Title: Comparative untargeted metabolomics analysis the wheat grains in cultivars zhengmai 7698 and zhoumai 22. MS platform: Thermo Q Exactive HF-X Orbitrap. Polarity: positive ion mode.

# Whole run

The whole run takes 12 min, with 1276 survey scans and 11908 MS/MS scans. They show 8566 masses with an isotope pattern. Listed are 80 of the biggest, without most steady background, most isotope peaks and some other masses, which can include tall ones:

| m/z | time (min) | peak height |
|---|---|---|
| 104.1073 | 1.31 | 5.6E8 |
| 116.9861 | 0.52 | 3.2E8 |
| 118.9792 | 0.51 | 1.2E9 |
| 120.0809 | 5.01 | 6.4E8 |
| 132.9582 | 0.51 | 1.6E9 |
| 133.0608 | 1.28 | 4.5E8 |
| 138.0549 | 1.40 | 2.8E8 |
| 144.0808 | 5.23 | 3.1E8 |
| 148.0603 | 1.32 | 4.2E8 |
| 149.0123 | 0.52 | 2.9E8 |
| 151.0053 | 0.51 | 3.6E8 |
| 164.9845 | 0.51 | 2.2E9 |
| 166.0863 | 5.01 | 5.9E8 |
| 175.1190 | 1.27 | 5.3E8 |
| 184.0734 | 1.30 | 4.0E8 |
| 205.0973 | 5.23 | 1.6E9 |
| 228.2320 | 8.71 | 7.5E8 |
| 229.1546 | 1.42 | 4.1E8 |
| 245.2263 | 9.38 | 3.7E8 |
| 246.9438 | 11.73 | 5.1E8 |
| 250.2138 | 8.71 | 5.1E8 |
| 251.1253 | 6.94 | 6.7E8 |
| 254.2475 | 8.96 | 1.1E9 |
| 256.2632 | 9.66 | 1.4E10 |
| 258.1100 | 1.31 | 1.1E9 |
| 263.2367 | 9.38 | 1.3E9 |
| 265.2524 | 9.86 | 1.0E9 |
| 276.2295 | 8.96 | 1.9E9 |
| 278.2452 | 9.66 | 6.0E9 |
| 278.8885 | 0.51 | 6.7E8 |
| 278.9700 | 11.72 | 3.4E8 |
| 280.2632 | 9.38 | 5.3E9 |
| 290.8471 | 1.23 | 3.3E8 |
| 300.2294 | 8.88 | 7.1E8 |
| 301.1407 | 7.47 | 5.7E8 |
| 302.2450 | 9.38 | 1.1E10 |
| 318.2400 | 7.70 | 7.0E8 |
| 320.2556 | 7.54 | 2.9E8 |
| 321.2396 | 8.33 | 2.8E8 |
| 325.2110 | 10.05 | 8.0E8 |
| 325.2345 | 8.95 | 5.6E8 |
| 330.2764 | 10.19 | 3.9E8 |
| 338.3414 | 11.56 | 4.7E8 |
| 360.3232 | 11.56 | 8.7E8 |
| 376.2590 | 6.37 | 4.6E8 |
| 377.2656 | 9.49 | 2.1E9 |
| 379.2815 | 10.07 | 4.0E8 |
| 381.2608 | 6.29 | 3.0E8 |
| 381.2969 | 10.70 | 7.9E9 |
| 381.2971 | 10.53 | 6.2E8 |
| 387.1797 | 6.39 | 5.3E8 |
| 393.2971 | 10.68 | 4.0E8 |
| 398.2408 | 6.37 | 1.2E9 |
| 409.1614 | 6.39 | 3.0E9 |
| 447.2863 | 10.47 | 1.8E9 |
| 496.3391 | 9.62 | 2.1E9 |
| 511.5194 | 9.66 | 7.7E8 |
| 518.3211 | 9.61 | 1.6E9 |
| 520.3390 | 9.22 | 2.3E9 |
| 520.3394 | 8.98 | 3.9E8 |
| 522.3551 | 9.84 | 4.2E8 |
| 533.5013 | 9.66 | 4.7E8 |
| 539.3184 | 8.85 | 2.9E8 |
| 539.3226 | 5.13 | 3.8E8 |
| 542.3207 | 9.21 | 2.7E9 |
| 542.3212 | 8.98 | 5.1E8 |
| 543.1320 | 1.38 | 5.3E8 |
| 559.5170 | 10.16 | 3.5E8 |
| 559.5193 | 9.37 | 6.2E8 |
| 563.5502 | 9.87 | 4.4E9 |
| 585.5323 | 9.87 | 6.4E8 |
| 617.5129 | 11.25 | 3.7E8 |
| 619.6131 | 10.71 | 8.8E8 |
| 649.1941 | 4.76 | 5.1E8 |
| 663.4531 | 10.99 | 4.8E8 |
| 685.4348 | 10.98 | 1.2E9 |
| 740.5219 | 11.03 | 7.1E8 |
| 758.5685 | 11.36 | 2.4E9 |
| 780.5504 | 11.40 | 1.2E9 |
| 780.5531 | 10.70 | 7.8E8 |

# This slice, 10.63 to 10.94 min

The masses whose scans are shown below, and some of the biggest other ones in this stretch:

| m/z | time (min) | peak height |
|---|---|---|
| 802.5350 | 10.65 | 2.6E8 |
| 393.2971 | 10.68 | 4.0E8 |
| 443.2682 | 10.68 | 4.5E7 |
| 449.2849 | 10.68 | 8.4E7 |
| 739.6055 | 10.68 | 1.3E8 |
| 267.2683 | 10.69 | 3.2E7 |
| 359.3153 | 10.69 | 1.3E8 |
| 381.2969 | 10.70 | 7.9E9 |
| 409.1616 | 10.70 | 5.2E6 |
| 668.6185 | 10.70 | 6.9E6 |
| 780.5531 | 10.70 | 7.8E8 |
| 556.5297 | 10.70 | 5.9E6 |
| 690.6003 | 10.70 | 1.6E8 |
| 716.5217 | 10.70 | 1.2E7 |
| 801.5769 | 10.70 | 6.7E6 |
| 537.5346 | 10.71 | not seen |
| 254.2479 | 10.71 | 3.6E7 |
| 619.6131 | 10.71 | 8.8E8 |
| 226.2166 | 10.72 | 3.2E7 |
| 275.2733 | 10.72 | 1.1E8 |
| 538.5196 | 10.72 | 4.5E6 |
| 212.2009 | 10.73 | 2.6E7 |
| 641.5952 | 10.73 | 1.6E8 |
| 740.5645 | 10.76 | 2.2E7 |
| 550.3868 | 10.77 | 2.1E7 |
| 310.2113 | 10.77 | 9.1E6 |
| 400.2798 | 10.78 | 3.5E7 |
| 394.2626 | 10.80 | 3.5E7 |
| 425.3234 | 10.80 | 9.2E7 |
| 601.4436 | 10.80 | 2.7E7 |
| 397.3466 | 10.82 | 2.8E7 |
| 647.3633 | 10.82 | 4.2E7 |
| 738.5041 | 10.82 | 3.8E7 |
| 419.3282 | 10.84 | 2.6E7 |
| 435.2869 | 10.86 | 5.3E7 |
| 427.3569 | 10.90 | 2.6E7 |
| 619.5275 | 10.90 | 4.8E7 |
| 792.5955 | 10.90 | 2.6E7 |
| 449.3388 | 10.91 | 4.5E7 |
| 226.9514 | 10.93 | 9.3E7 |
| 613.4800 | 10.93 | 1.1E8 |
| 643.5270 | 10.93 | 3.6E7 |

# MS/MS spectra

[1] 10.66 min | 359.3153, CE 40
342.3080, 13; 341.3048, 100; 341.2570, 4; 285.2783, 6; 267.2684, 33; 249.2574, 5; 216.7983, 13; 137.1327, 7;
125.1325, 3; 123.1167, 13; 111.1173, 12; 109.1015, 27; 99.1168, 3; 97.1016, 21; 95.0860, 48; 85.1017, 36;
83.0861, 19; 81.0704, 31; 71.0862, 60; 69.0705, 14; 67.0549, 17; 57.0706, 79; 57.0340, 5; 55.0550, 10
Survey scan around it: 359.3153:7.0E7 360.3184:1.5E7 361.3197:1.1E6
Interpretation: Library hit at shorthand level: MG 18:0 | C21H42O4 | [M+H]+.
Peak assignments:
55.0550 C4H7+
57.0340 C3H5O+
57.0706 C4H9+
67.0549 C5H7+
69.0705 C5H9+
71.0862 C5H11+
81.0704 C6H9+
83.0861 C6H11+
85.1017 C6H13+
95.0860 C7H11+
97.1016 C7H13+
99.1168 C7H15+
109.1015 C8H13+
111.1173 C8H15+
123.1167 C9H15+
125.1325 C9H17+
137.1327 C10H17+
249.2574 C18H33+
267.2684 C18H35O+ (loss of C3H8O3)
285.2783 C18H37O2+ (loss of C3H6O2)
341.3048 C21H41O3+ (loss of H2O)

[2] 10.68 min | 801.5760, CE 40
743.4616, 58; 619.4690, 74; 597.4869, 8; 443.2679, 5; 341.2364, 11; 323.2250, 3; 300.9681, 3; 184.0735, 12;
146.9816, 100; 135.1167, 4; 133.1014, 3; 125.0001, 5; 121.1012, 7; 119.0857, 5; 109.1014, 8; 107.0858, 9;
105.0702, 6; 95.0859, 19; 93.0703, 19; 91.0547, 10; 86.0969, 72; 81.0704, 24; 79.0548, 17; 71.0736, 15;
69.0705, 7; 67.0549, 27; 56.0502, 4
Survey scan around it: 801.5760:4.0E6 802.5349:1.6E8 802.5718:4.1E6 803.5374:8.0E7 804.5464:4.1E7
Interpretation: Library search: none. Formula: undetermined. Fragments with one fitting formula: 121.1012 C9H13+, 119.0857 C9H11+, 109.1014 C8H13+, 107.0858 C8H11+, 105.0702 C8H9+, 95.0859 C7H11+, 93.0703 C7H9+, 91.0547 C7H7+, 86.0969 C5H12N+, 81.0704 C6H9+, 79.0548 C6H7+, 69.0705 C5H9+, 67.0549 C5H7+.

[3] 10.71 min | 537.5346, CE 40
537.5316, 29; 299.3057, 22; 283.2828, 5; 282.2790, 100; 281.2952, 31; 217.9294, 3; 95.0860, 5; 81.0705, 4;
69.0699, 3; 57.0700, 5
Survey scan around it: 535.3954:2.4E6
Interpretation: Likely formula C34H68N2O2 ([M+H]+, ion C34H69N2O2+).
Possible structures for C34H68N2O2 [M+H]+ (probability):
0.59 N-[2-(hexadecanoylamino)ethyl]hexadecanamide, CCCCCCCCCCCCCCCC(=O)NCCNC(=O)CCCCCCCCCCCCCCC
0.04 2-hexyl-N-[2-(2-hexyldecanoylamino)ethyl]decanamide, CCCCCCCCC(CCCCCC)C(=O)NCCNC(=O)C(CCCCCC)CCCCCCCC
0.37 none of these
Peak assignments:
57.0700 C4H9+
95.0860 C7H11+
281.2952 C18H37N2+
282.2790 C18H36NO+
299.3057 C18H39N2O+
537.5316 C34H69N2O2+ precursor

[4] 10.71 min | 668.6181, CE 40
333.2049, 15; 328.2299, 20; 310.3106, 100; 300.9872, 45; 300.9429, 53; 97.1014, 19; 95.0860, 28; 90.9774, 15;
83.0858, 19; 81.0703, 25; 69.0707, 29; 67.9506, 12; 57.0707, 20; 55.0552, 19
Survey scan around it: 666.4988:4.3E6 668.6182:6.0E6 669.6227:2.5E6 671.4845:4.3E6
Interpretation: Ion formula C41H82NO5+; adduct and structure open.
Peak assignments:
55.0552 C4H7+
57.0707 C4H9+
69.0707 C5H9+
81.0703 C6H9+
83.0858 C6H11+
95.0860 C7H11+
97.1014 C7H13+
310.3106 C20H40NO+

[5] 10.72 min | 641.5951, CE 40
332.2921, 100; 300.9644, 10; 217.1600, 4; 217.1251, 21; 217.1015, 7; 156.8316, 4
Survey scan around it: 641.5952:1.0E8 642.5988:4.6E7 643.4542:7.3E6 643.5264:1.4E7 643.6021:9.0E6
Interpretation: Ion formula probably C40H78N2NaO2+. This ion alone may not settle the call.
Peak assignments:
217.1600 C15H21O+
332.2921 C20H39NNaO+

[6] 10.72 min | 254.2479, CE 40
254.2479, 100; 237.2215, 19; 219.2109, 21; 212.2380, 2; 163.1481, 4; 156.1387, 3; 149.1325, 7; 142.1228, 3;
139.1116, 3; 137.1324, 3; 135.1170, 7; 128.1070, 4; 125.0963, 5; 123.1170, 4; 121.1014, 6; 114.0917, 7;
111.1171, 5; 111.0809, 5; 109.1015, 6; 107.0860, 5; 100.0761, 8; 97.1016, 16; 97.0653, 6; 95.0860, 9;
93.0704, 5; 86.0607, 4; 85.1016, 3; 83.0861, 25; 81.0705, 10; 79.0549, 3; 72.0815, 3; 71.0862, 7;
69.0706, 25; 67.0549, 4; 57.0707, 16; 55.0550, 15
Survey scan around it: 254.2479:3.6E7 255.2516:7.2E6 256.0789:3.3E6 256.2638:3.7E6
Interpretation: Likely formula C16H31NO ([M+H]+, ion C16H32NO+). Likely class: Fatty Acyls.
Peak assignments:
55.0550 C4H7+
57.0707 C4H9+
67.0549 C5H7+
69.0706 C5H9+
71.0862 C5H11+
72.0815 C4H10N+
79.0549 C6H7+
81.0705 C6H9+
83.0861 C6H11+
85.1016 C6H13+
86.0607 C4H8NO+
93.0704 C7H9+
95.0860 C7H11+
97.0653 C6H9O+
97.1016 C7H13+
100.0761 C5H10NO+
107.0860 C8H11+
109.1015 C8H13+
111.0809 C7H11O+
111.1171 C8H15+
114.0917 C6H12NO+
121.1014 C9H13+
123.1170 C9H15+
125.0963 C8H13O+
128.1070 C7H14NO+
135.1170 C10H15+
137.1324 C10H17+
139.1116 C9H15O+
142.1228 C8H16NO+
156.1387 C9H18NO+ (loss of C7H14)
212.2380 C14H30N+ (loss of C2H2O)
219.2109 C16H27+ (loss of H2O + NH3)
237.2215 C16H29O+ (loss of NH3)
254.2479 C16H32NO+ precursor

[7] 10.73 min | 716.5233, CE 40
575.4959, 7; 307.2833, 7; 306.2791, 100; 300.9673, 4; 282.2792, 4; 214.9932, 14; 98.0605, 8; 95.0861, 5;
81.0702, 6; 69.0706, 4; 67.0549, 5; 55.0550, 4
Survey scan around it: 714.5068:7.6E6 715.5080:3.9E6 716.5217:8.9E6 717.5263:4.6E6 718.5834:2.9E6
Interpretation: Likely formula C39H74NO8P ([M+H]+, ion C39H75NO8P+). Likely class: Glycerophospholipids.
Peak assignments:
67.0549 C5H7+
69.0706 C5H9+
81.0702 C6H9+
95.0861 C7H11+
98.0605 C5H8NO+
282.2792 C18H36NO+
306.2791 C20H36NO+

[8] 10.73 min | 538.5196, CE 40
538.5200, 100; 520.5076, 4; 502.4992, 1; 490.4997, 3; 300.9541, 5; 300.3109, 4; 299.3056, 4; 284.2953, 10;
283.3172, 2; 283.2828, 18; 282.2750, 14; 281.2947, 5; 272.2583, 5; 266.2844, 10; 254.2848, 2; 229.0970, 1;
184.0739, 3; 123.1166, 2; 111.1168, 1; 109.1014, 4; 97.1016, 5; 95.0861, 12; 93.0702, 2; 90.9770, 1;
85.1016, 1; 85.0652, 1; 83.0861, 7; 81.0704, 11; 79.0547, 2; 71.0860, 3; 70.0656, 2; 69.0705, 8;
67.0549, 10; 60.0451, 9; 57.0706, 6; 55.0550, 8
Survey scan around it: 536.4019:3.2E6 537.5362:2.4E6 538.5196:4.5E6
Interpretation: Ion formula C34H68NO3+; adduct and structure open. Likely class: Sphingolipids.
Peak assignments:
55.0550 C4H7+
57.0706 C4H9+
60.0451 C2H6NO+
67.0549 C5H7+
69.0705 C5H9+
70.0656 C4H8N+
71.0860 C5H11+
79.0547 C6H7+
81.0704 C6H9+
83.0861 C6H11+
85.0652 C5H9O+
85.1016 C6H13+
93.0702 C7H9+
95.0861 C7H11+
97.1016 C7H13+
109.1014 C8H13+
111.1168 C8H15+
123.1166 C9H15+
254.2848 C17H36N+
266.2844 C18H36N+
272.2583 C16H34NO2+
284.2953 C18H38NO+
490.4997 C33H64NO+ (loss of CH4O2)
502.4992 C34H64NO+ (loss of 2 H2O)
538.5200 C34H68NO3+ precursor

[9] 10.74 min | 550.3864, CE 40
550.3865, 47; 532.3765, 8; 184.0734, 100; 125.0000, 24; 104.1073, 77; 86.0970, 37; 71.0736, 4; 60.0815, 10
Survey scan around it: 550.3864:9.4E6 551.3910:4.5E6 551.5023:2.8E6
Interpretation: Fragments are those of a lysophosphatidylcholine. Mass fits LPC 20:1, C28H56NO7P, as [M+H]+.
Peak assignments:
60.0815 C3H10N+
86.0970 C5H12N+
104.1073 C5H14NO+
125.0000 C2H6O4P+
184.0734 C5H15NO4P+
532.3765 C28H55NO6P+ (loss of H2O)
550.3865 C28H57NO7P+ precursor

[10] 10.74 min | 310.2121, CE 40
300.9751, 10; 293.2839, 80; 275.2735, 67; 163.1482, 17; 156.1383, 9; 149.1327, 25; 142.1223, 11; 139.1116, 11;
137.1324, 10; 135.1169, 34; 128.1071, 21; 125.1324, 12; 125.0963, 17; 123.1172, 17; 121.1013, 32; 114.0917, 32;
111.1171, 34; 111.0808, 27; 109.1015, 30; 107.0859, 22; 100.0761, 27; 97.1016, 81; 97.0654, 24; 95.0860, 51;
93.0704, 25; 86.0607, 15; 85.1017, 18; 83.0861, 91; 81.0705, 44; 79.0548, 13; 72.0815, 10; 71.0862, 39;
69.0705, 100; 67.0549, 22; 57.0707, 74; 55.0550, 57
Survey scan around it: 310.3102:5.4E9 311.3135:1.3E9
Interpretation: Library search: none. Ranked ion formulas (unconfirmed): C16H28N3O3+, score 0.58. Assuming C16H28N3O3+: fragments: 163.1482 C12H19+, 156.1383 C9H18NO+, 149.1327 C11H17+, 142.1223 C8H16NO+, 139.1116 C9H15O+, 137.1324 C10H17+, 135.1169 C10H15+, 128.1071 C7H14NO+, 125.1324 C9H17+, 125.0963 C8H13O+, 123.1172 C9H15+, 121.1013 C9H13+, 114.0917 C6H12NO+, 111.1171 C8H15+, 111.0808 C7H11O+, 109.1015 C8H13+, 107.0859 C8H11+, 100.0761 C5H10NO+, 97.1016 C7H13+, 97.0654 C6H9O+, 95.0860 C7H11+, 93.0704 C7H9+, 86.0607 C4H8NO+, 85.1017 C6H13+, 83.0861 C6H11+, 81.0705 C6H9+, 79.0548 C6H7+, 72.0815 C4H10N+, 71.0862 C5H11+, 69.0705 C5H9+, 67.0549 C5H7+, 57.0707 C4H9+, 55.0550 C4H7+. The spectrum may be mixed.

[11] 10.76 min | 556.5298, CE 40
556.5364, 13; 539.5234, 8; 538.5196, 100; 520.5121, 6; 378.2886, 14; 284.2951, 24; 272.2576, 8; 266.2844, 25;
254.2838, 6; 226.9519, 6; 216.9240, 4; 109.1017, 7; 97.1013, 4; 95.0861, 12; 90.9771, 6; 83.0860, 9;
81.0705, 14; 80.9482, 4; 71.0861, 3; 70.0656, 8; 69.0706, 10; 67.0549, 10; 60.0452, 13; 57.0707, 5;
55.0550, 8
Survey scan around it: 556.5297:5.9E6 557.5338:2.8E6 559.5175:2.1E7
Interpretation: Likely formula C34H69NO4 ([M+H]+, ion C34H70NO4+). Likely class: Sphingolipids.
Peak assignments:
55.0550 C4H7+
57.0707 C4H9+
60.0452 C2H6NO+
67.0549 C5H7+
69.0706 C5H9+
70.0656 C4H8N+
81.0705 C6H9+
83.0860 C6H11+
95.0861 C7H11+
97.1013 C7H13+
109.1017 C8H13+
254.2838 C17H36N+
266.2844 C18H36N+
284.2951 C18H38NO+
520.5121 C34H66NO2+ (loss of 2 H2O)
538.5196 C34H68NO3+ (loss of H2O)
556.5364 C34H70NO4+ precursor

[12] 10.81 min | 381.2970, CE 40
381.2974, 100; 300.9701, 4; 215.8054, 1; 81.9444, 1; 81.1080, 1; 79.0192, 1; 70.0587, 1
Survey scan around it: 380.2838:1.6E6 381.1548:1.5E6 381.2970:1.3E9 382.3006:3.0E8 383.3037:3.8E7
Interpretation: Elutes with scan 1, and together they fit one molecule, C21H42O4, as [M+H]+ there and [M+Na]+ here. That would make the ion C21H42NaO4+.

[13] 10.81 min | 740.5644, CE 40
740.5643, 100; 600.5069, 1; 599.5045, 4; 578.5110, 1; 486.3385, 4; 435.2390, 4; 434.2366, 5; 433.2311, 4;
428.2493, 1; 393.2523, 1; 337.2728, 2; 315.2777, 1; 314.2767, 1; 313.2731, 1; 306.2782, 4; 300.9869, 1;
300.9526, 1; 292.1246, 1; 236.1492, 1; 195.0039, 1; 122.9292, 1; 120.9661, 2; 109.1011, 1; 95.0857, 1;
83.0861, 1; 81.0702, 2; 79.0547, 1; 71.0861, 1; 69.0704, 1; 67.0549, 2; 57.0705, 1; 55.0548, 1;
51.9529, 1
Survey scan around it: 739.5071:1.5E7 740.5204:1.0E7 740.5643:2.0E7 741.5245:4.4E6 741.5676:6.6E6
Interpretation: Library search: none. Formula: undetermined. Neutral losses: C6H10O5 to 578.5110. Fragments with one fitting formula: 109.1011 C8H13+, 95.0857 C7H11+, 83.0861 C6H11+, 81.0702 C6H9+, 79.0547 C6H7+, 71.0861 C5H11+, 69.0704 C5H9+, 67.0549 C5H7+, 57.0705 C4H9+, 55.0548 C4H7+.

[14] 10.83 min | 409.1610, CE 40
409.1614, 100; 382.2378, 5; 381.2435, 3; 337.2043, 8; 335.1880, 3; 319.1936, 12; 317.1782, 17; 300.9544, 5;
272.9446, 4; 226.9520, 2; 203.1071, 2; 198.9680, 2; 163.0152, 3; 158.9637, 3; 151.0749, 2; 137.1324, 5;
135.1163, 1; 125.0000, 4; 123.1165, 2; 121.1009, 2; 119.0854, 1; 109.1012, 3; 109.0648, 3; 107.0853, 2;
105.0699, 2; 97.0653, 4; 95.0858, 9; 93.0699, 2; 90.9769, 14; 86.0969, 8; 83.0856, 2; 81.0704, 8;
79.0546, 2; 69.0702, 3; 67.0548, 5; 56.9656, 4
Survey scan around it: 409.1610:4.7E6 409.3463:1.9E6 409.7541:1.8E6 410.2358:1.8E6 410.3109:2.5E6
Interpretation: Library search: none. Formula: undetermined. Fragments with one fitting formula: 137.1324 C10H17+, 123.1165 C9H15+, 121.1009 C9H13+, 119.0854 C9H11+, 109.1012 C8H13+, 107.0853 C8H11+, 105.0699 C8H9+, 97.0653 C6H9O+, 95.0858 C7H11+, 93.0699 C7H9+, 86.0969 C5H12N+, 83.0856 C6H11+, 81.0704 C6H9+, 79.0546 C6H7+, 69.0702 C5H9+, 67.0548 C5H7+. Commonly read as 86.0969 (leucine or isoleucine immonium), though other structures fit. The spectrum may be mixed.

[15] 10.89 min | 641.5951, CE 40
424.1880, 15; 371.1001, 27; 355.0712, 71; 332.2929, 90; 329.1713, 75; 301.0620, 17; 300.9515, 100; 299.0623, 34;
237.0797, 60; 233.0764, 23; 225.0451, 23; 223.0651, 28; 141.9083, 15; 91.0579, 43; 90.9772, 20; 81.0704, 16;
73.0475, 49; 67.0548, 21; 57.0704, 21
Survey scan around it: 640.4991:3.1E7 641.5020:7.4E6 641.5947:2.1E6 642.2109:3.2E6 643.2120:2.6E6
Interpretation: Ion formula probably C40H78N2NaO2+. This ion alone may not settle the call. The spectrum may be mixed.

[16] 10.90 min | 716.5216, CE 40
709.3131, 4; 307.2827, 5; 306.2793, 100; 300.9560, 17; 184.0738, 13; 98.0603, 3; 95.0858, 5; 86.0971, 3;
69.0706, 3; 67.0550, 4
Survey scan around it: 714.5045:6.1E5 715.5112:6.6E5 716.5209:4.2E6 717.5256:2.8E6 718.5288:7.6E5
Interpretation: Likely formula C39H74NO8P ([M+H]+, ion C39H75NO8P+).
Peak assignments:
67.0550 C5H7+
95.0858 C7H11+
184.0738 C5H15NO4P+
306.2793 C20H36NO+

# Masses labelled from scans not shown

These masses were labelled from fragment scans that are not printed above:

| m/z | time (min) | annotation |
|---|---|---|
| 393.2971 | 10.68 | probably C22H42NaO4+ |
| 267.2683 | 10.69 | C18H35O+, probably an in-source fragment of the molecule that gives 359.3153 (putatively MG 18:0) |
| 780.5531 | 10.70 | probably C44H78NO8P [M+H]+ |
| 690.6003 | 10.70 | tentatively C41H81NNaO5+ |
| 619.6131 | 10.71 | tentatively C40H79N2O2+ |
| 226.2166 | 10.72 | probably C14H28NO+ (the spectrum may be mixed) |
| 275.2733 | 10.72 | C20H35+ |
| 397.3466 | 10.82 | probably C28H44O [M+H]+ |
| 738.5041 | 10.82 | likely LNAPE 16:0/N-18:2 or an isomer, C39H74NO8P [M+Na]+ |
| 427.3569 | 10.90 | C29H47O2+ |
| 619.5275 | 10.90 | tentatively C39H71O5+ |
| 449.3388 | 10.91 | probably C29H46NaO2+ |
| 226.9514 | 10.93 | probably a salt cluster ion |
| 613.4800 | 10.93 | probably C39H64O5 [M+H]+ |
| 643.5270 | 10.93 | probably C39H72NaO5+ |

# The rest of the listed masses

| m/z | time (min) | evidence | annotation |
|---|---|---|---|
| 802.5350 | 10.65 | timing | probably [M+Na]+ of the molecule that gives 780.5531 (C44H78NO8P) |
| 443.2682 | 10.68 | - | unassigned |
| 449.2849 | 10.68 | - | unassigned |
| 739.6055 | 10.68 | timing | probably [2M+Na]+ of the molecule that gives 359.3153 (putatively MG 18:0) |
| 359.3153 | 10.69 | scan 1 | putatively MG 18:0, C21H42O4 [M+H]+ |
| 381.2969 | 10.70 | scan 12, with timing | probably [M+Na]+ of the molecule that gives 359.3153 (putatively MG 18:0) |
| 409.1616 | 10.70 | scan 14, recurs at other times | unassigned (perhaps background, or a peak's tail) |
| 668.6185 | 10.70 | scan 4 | C41H82NO5+ |
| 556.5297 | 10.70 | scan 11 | probably C34H69NO4 [M+H]+ |
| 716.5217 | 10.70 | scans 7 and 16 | probably C39H74NO8P [M+H]+ |
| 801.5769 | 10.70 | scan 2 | unassigned |
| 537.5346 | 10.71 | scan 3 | probably C34H68N2O2 [M+H]+ (not in the survey scan, so doubtful) |
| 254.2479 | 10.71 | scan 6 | probably C16H31NO [M+H]+ |
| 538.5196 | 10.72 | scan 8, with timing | probably [M+H-H2O]+ of the molecule that gives 556.5297 (C34H69NO4) |
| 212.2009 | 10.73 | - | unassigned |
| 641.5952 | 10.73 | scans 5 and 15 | tentatively C40H78N2NaO2+ |
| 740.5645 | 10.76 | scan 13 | unassigned |
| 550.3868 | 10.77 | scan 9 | LPC 20:1, C28H56NO7P [M+H]+ |
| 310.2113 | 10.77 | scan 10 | unassigned |
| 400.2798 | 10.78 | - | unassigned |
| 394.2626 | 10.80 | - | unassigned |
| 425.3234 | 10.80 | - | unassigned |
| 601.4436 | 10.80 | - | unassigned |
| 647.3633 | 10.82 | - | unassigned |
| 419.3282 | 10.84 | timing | probably [M+Na]+ of the molecule that gives 397.3466 (C28H44O) |
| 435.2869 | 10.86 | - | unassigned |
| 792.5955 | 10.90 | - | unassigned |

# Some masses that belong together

- At 10.69 min, 4 masses probably come from one molecule, putatively MG 18:0 (C21H42O4): 359.3153 [M+H]+, 381.2969 [M+Na]+, 739.6055 [2M+Na]+ and 267.2683 fragment.
- At 10.70 min, 2 masses probably come from one molecule, C44H78NO8P: 780.5531 [M+H]+ and 802.5350 [M+Na]+.
- At 10.70 min, 2 masses probably come from one molecule, C34H69NO4: 556.5297 [M+H]+ and 538.5196 [M+H-H2O]+.
- At 10.82 min, 2 masses probably come from one molecule, C28H44O: 397.3466 [M+H]+ and 419.3282 [M+Na]+.